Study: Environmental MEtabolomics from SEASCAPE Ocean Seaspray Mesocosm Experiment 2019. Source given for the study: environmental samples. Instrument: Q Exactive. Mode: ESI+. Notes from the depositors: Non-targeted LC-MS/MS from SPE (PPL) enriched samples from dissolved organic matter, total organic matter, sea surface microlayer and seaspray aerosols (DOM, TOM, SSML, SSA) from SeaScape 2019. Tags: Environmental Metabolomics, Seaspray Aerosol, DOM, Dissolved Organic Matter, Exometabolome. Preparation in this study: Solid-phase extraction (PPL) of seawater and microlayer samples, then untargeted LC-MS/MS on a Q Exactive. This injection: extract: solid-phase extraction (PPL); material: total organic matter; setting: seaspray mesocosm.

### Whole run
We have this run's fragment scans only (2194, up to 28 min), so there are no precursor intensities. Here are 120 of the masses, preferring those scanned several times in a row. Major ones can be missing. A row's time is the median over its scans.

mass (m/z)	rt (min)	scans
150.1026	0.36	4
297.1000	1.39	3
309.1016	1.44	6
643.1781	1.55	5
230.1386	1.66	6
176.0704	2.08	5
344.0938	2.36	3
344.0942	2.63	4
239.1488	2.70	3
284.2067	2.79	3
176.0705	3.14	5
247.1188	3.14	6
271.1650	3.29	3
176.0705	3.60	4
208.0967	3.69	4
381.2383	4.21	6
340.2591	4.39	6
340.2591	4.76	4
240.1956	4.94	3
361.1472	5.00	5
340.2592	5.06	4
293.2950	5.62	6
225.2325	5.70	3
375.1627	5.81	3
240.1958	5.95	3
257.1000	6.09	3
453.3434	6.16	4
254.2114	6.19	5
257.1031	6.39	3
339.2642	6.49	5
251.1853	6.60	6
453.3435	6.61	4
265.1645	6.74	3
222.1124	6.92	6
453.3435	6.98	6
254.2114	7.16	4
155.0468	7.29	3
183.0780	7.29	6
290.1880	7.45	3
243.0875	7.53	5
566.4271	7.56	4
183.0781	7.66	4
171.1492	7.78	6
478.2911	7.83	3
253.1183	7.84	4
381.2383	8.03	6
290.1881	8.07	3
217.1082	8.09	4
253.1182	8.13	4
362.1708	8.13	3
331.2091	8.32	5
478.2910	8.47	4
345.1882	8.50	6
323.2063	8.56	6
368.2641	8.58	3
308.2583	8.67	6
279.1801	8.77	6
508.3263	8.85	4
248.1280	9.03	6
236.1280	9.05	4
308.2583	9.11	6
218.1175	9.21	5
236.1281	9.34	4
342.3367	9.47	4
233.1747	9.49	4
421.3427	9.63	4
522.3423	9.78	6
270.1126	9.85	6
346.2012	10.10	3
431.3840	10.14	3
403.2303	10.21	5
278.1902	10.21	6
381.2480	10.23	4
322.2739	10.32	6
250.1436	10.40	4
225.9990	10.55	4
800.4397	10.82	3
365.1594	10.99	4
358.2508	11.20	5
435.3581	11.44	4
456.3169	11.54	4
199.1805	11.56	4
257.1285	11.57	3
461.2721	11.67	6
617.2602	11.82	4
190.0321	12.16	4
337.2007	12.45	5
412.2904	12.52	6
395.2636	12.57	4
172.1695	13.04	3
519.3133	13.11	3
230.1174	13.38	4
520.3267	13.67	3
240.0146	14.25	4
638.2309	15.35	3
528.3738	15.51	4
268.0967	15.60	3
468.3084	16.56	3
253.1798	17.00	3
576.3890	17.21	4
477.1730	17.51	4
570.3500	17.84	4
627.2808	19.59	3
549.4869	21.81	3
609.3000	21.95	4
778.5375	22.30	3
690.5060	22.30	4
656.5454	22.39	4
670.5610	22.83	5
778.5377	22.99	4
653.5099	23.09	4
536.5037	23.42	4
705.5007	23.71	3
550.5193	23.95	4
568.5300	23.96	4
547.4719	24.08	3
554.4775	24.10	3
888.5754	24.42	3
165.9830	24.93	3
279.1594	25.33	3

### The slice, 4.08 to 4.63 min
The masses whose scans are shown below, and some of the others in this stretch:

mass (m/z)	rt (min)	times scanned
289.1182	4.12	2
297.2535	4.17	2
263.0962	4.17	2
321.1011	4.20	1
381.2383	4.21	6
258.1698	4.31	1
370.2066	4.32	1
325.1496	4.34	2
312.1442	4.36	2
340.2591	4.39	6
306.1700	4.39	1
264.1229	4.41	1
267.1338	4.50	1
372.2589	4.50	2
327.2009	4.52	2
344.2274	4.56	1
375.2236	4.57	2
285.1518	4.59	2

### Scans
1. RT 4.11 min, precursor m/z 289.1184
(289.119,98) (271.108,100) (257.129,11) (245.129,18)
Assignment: Likely formula C15H16N2O4 ([M+H]+, ion C15H17N2O4+). Confidence 0.95.
Peak formulas, by exact mass: m/z 245.129 C14H17N2O2+; m/z 271.108 C15H15N2O3+; m/z 289.119 precursor

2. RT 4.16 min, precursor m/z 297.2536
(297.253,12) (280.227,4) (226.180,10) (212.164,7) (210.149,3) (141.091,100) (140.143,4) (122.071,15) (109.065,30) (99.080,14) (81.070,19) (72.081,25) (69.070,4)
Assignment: Ion formula C17H33N2O2+; adduct and structure open. Confidence 0.97.
Peak formulas, by exact mass: m/z 72.081 C4H10N+; m/z 81.070 C6H9+; m/z 99.080 C6H11O+; m/z 109.065 C7H9O+; m/z 140.143 C9H18N+; m/z 141.091 C8H13O2+; m/z 212.164 C12H22NO2+; m/z 226.180 C13H24NO2+; m/z 280.227 C17H30NO2+; m/z 297.253 precursor

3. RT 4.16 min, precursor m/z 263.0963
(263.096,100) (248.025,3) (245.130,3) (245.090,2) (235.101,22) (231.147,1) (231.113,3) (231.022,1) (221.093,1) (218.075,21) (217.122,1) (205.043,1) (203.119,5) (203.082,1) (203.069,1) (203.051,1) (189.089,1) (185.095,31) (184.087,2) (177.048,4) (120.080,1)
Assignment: C12H15N4OS+ fits the precursor's mass; [M+H]+ of C12H14N4OS. Structure not assigned.
Peak formulas, by exact mass: m/z 120.080 C8H10N+; m/z 177.048 C9H9N2S+; m/z 184.087 C11H10N3+; m/z 185.095 C11H11N3+•; m/z 205.043 C10H9N2OS+; m/z 218.075 C11H12N3S+; m/z 235.101 C11H15N4S+; m/z 263.096 precursor

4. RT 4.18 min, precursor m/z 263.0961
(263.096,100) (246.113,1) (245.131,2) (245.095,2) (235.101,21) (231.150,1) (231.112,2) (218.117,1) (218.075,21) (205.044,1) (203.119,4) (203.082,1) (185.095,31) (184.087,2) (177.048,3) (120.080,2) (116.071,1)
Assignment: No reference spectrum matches. Ranked ion formulas (unconfirmed): C12H15N4OS+, score 0.90. If C12H15N4OS+: assigned ions: 235.101 C11H15N4S+, 218.075 C11H12N3S+, 184.087 C11H10N3+, 177.048 C9H9N2S+, 120.080 C8H10N+. Precursor loses CO to 235.101, CH3NO to 218.075.

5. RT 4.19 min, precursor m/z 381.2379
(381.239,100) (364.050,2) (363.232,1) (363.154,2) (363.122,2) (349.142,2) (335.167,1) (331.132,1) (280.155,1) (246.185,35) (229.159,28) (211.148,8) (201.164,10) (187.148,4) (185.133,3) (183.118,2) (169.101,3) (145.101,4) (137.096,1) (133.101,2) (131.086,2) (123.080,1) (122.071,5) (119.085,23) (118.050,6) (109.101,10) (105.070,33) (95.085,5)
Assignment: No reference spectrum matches. Ranked ion formulas (unconfirmed): C20H33N2O5+, score 0.38. Fragments with one fitting formula: 169.101 C13H13+, 145.101 C11H13+, 133.101 C10H13+, 131.086 C10H11+, 122.071 C6H8N3+, 119.085 C9H11+, 118.050 C4H8NO3+, 109.101 C8H13+, 105.070 C8H9+, 95.085 C7H11+.

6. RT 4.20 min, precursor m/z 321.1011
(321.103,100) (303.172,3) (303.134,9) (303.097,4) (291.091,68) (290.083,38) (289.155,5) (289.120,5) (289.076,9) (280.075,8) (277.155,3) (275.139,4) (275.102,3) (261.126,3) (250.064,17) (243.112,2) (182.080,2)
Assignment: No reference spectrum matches. Ranked ion formulas (unconfirmed): C14H17N4O3S+, score 0.42. Precursor loses CH2O to 291.091, CH4O to 289.076.

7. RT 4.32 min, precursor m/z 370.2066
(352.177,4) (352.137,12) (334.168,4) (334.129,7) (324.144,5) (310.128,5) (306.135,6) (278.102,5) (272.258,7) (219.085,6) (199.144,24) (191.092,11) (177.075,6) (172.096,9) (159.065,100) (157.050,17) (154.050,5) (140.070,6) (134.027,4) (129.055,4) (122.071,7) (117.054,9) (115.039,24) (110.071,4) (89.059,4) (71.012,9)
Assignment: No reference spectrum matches. Ranked ion formulas (unconfirmed): C15H32NO9+, score 0.49. Fragments with one fitting formula: 159.065 C7H11O4+, 157.050 C7H9O4+, 140.070 C7H10NO2+, 115.039 C5H7O3+, 71.012 C3H3O2+.

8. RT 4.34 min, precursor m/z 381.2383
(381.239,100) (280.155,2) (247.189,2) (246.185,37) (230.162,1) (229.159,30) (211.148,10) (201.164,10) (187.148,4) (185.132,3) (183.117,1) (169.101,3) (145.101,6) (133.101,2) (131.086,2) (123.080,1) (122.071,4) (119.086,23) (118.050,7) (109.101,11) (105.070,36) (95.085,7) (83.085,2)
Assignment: Level 4: C20H32N2O5 | [M+H]+.
Peak formulas, by exact mass: m/z 83.085 C6H11+; m/z 95.085 C7H11+; m/z 105.070 C8H9+; m/z 109.101 C8H13+; m/z 118.050 C4H8NO3+; m/z 119.086 C9H11+; m/z 131.086 C10H11+; m/z 133.101 C10H13+; m/z 145.101 C11H13+; m/z 169.101 C13H13+; m/z 185.132 C14H17+; m/z 187.148 C14H19+; m/z 201.164 C15H21+; m/z 229.159 C16H21O+; m/z 246.185 C16H24NO+; m/z 280.155 C15H22NO4+; m/z 381.239 precursor

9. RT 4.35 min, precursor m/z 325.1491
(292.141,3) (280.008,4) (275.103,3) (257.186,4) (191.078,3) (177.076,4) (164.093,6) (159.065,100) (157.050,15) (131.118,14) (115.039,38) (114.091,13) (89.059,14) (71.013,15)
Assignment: Likely formula C13H24O9 ([M+H]+, ion C13H25O9+). Confidence 0.77.
Peak formulas, by exact mass: m/z 71.013 C3H3O2+; m/z 89.059 C4H9O2+; m/z 115.039 C5H7O3+; m/z 157.050 C7H9O4+; m/z 159.065 C7H11O4+; m/z 177.076 C7H13O5+

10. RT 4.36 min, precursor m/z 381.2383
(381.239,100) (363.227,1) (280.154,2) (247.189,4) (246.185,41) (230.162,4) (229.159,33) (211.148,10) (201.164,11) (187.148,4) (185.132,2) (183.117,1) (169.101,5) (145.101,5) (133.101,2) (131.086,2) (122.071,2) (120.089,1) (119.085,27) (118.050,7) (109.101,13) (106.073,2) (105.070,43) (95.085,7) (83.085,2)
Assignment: Level 4: C20H32N2O5 | [M+H]+.
Peak formulas, by exact mass: m/z 83.085 C6H11+; m/z 95.085 C7H11+; m/z 105.070 C8H9+; m/z 109.101 C8H13+; m/z 118.050 C4H8NO3+; m/z 119.085 C9H11+; m/z 131.086 C10H11+; m/z 133.101 C10H13+; m/z 145.101 C11H13+; m/z 169.101 C13H13+; m/z 185.132 C14H17+; m/z 187.148 C14H19+; m/z 201.164 C15H21+; m/z 229.159 C16H21O+; m/z 246.185 C16H24NO+; m/z 381.239 precursor

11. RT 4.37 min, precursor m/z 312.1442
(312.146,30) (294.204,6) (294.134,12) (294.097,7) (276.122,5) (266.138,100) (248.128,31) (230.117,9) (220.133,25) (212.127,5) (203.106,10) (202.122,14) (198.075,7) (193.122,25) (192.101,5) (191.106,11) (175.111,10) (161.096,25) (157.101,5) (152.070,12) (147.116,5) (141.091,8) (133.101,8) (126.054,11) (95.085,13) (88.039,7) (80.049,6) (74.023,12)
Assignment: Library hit: 3-Pyrrolidineacetic acid, 2-carboxy-4-[(1Z,3E,5R)-5-carboxy-1-methyl-1,3-hexadien-1-yl]-, (2S,3S,4S)-; C15H21NO6; [M+H]+; CC(=CC=CC(C)C(=O)O)C1CNC(C(=O)O)C1CC(=O)O. Belongs to Organic acids and derivatives / Carboxylic acids and derivatives.
Peak formulas, by exact mass: m/z 80.049 C5H6N+; m/z 88.039 C3H6NO2+; m/z 95.085 C7H11+; m/z 126.054 C6H8NO2+; m/z 133.101 C10H13+; m/z 141.091 C8H13O2+; m/z 152.070 C8H10NO2+; m/z 157.101 C12H13+; m/z 161.096 C11H13O+; m/z 175.111 C12H15O+; m/z 191.106 C12H15O2+; m/z 192.101 C11H14NO2+; m/z 193.122 C12H17O2+; m/z 198.075 C9H12NO4+; m/z 202.122 C13H16NO+; m/z 203.106 C13H15O2+; m/z 220.133 C13H18NO2+; m/z 230.117 C14H16NO2+; m/z 248.128 C14H18NO3+; m/z 266.138 C14H20NO4+; m/z 276.122 C15H18NO4+; m/z 294.134 C15H20NO5+; m/z 312.146 precursor

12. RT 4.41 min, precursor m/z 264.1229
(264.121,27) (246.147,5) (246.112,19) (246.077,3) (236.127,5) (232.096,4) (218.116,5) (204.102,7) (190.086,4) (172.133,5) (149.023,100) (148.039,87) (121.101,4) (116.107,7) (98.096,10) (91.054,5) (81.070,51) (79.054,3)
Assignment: Tentatively 2-[(4-hydroxycyclohexyl)carbamoyl]benzoic acid, O=C(O)c1ccccc1C(=O)NC1CCC(O)CC1 (C14H17NO4, [M+H]+). Confidence 0.63. Class: Benzene and substituted derivatives.
Possible structures (probability): 2-[(4-hydroxycyclohexyl)carbamoyl]benzoic acid, O=C(O)c1ccccc1C(=O)NC1CCC(O)CC1 as [M+H]+ (63%); Phthalofyne, C#CC(C)(CC)OC(=O)c1ccccc1C(=O)O as [M+NH4]+ (4%); none of these (33%)
Peak formulas, by exact mass: m/z 81.070 C6H9+; m/z 91.054 C7H7+; m/z 98.096 C6H12N+; m/z 116.107 C6H14NO+; m/z 121.101 C9H13+; m/z 148.039 C8H6NO2+; m/z 149.023 C8H5O3+; m/z 204.102 C12H14NO2+; m/z 232.096 C13H14NO3+; m/z 236.127 C13H18NO3+; m/z 246.112 C14H16NO3+; m/z 264.121 precursor

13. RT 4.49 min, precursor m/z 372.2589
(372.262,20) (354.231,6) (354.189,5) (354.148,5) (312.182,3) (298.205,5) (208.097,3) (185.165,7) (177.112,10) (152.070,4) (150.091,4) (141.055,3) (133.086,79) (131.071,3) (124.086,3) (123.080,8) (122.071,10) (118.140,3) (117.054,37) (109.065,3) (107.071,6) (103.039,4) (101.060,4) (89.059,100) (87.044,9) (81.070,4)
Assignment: Likely formula C16H34O8 ([M+NH4]+, ion C16H38NO8+). Confidence 0.89.
Peak formulas, by exact mass: m/z 81.070 C6H9+; m/z 87.044 C4H7O2+; m/z 89.059 C4H9O2+; m/z 103.039 C4H7O3+; m/z 107.071 C4H11O3+; m/z 117.054 C5H9O3+; m/z 123.080 C8H11O+; m/z 133.086 C6H13O3+; m/z 177.112 C8H17O4+; m/z 372.262 precursor

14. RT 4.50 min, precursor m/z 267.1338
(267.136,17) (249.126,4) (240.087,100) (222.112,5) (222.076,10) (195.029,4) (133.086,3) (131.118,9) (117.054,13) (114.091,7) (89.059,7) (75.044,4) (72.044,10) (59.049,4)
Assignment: Tentative composition C13H19N2O4+. This spectrum alone may not be enough to confirm it. Much of the strong signal is not assigned to this ion.

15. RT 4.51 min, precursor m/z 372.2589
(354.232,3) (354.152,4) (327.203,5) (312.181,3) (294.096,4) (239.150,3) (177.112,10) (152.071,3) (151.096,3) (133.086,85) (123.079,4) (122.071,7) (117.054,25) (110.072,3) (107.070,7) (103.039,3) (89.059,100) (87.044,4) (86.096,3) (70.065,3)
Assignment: Likely formula C16H34O8 ([M+NH4]+, ion C16H38NO8+). Confidence 0.91.
Peak formulas, by exact mass: m/z 89.059 C4H9O2+; m/z 107.070 C4H11O3+; m/z 117.054 C5H9O3+; m/z 133.086 C6H13O3+; m/z 177.112 C8H17O4+

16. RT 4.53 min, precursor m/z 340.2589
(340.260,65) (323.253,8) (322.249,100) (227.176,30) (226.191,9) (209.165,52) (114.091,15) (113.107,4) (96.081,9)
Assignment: Likely O=C1CCCCCNC(=O)CCCCCNC(=O)CCCCCN1 (C18H33N3O3, [M+H]+). Confidence 0.75. Class: Lactams.
Possible structures for C18H33N3O3 [M+H]+ (probability): O=C1CCCCCNC(=O)CCCCCNC(=O)CCCCCN1 (75%); none of these (25%)
Peak formulas, by exact mass: m/z 96.081 C6H10N+; m/z 113.107 C6H13N2+; m/z 114.091 C6H12NO+; m/z 209.165 C12H21N2O+; m/z 226.191 C12H24N3O+; m/z 227.176 C12H23N2O2+; m/z 322.249 C18H32N3O2+; m/z 340.260 precursor

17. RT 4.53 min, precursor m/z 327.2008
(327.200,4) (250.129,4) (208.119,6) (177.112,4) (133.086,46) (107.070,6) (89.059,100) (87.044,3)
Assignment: Best structure, with high confidence: heptaethylene glycol, OCCOCCOCCOCCOCCOCCOCCO (C14H30O8, [M+H]+). Confidence 0.90. Class: Organooxygen compounds.
Possible structures for C14H30O8 [M+H]+ (probability): heptaethylene glycol, OCCOCCOCCOCCOCCOCCOCCO (90%); none of these (10%)
Peak formulas, by exact mass: m/z 89.059 C4H9O2+; m/z 107.070 C4H11O3+; m/z 133.086 C6H13O3+; m/z 177.112 C8H17O4+; m/z 327.200 precursor

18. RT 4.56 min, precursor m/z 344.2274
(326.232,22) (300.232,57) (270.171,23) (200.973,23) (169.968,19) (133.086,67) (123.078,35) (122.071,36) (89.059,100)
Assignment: Elutes with scan 17, and the two masses fit one molecule, C14H30O8, as [M+H]+ there and [M+NH4]+ here. Without that clue: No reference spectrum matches. No formula scored well. Fragments with one fitting formula: 133.086 C6H13O3+, 122.071 C6H8N3+, 89.059 C4H9O2+.

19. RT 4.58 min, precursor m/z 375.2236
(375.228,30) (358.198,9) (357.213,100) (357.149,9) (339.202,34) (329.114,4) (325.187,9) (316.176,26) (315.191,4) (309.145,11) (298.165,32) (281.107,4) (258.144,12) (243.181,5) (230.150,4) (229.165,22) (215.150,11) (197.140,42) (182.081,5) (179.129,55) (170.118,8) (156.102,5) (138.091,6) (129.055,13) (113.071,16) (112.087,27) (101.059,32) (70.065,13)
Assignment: Likely formula C16H30N4O6 ([M+H]+, ion C16H31N4O6+). Confidence 0.94.
Peak formulas, by exact mass: m/z 70.065 C4H8N+; m/z 101.059 C5H9O2+; m/z 112.087 C5H10N3+; m/z 113.071 C5H9N2O+; m/z 129.055 C6H9O3+; m/z 138.091 C8H12NO+; m/z 156.102 C8H14NO2+; m/z 170.118 C9H16NO2+; m/z 179.129 C9H15N4+; m/z 182.081 C9H12NO3+; m/z 197.140 C9H17N4O+; m/z 215.150 C9H19N4O2+; m/z 229.165 C10H21N4O2+; m/z 230.150 C10H20N3O3+; m/z 243.181 C11H23N4O2+; m/z 258.144 C11H20N3O4+; m/z 298.165 C15H24NO5+; m/z 315.191 C15H27N2O5+; m/z 316.176 C15H26NO6+; m/z 325.187 C15H25N4O4+; m/z 339.202 C16H27N4O4+; m/z 357.213 C16H29N4O5+

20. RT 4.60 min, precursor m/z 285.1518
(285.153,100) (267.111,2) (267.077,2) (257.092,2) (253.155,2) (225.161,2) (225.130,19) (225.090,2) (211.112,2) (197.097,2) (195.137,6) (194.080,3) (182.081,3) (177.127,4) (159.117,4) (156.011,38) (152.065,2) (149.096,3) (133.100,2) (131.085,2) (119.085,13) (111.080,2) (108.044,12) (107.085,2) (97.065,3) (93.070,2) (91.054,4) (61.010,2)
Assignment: Tentative composition C15H25O3S+. A better scan would help confirm this.

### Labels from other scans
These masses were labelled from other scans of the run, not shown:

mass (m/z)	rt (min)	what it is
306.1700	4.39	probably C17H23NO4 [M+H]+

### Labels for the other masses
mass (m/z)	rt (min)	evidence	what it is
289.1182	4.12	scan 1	probably C15H16N2O4 [M+H]+
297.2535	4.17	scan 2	C17H33N2O2+
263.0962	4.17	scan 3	probably C12H14N4OS [M+H]+
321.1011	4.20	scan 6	no label
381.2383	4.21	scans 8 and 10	probably C20H32N2O5 [M+H]+
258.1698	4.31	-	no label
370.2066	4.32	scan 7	no label
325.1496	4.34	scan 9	probably C13H24O9 [M+H]+
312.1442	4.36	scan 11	putatively 3-Pyrrolidineacetic acid, 2-carboxy-4-[(1Z,3E,5R)-5-carboxy-1-methyl-1,3-hexadien-1-yl]-, (2S,3S,4S)-, C15H21NO6 [M+H]+
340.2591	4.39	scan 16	likely O=C1CCCCCNC(=O)CCCCCNC(=O)CCCCCN1, C18H33N3O3 [M+H]+, usually a lab contaminant
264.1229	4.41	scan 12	tentatively 2-[(4-hydroxycyclohexyl)carbamoyl]benzoic acid, C14H17NO4 [M+H]+
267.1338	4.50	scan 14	tentatively C13H19N2O4+ (the spectrum may be mixed)
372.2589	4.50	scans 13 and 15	probably C16H34O8 [M+NH4]+
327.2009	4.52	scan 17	heptaethylene glycol, C14H30O8 [M+H]+, usually a lab contaminant
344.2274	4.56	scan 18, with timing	probably [M+NH4]+ of the molecule that gives 327.2009 (heptaethylene glycol), usually a lab contaminant
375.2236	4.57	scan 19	probably C16H30N4O6 [M+H]+
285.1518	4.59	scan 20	tentatively C15H25O3S+

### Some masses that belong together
- At 4.52 min, 2 masses probably come from one molecule, heptaethylene glycol (C14H30O8), usually a lab contaminant: 327.2009 [M+H]+ and 344.2274 [M+NH4]+.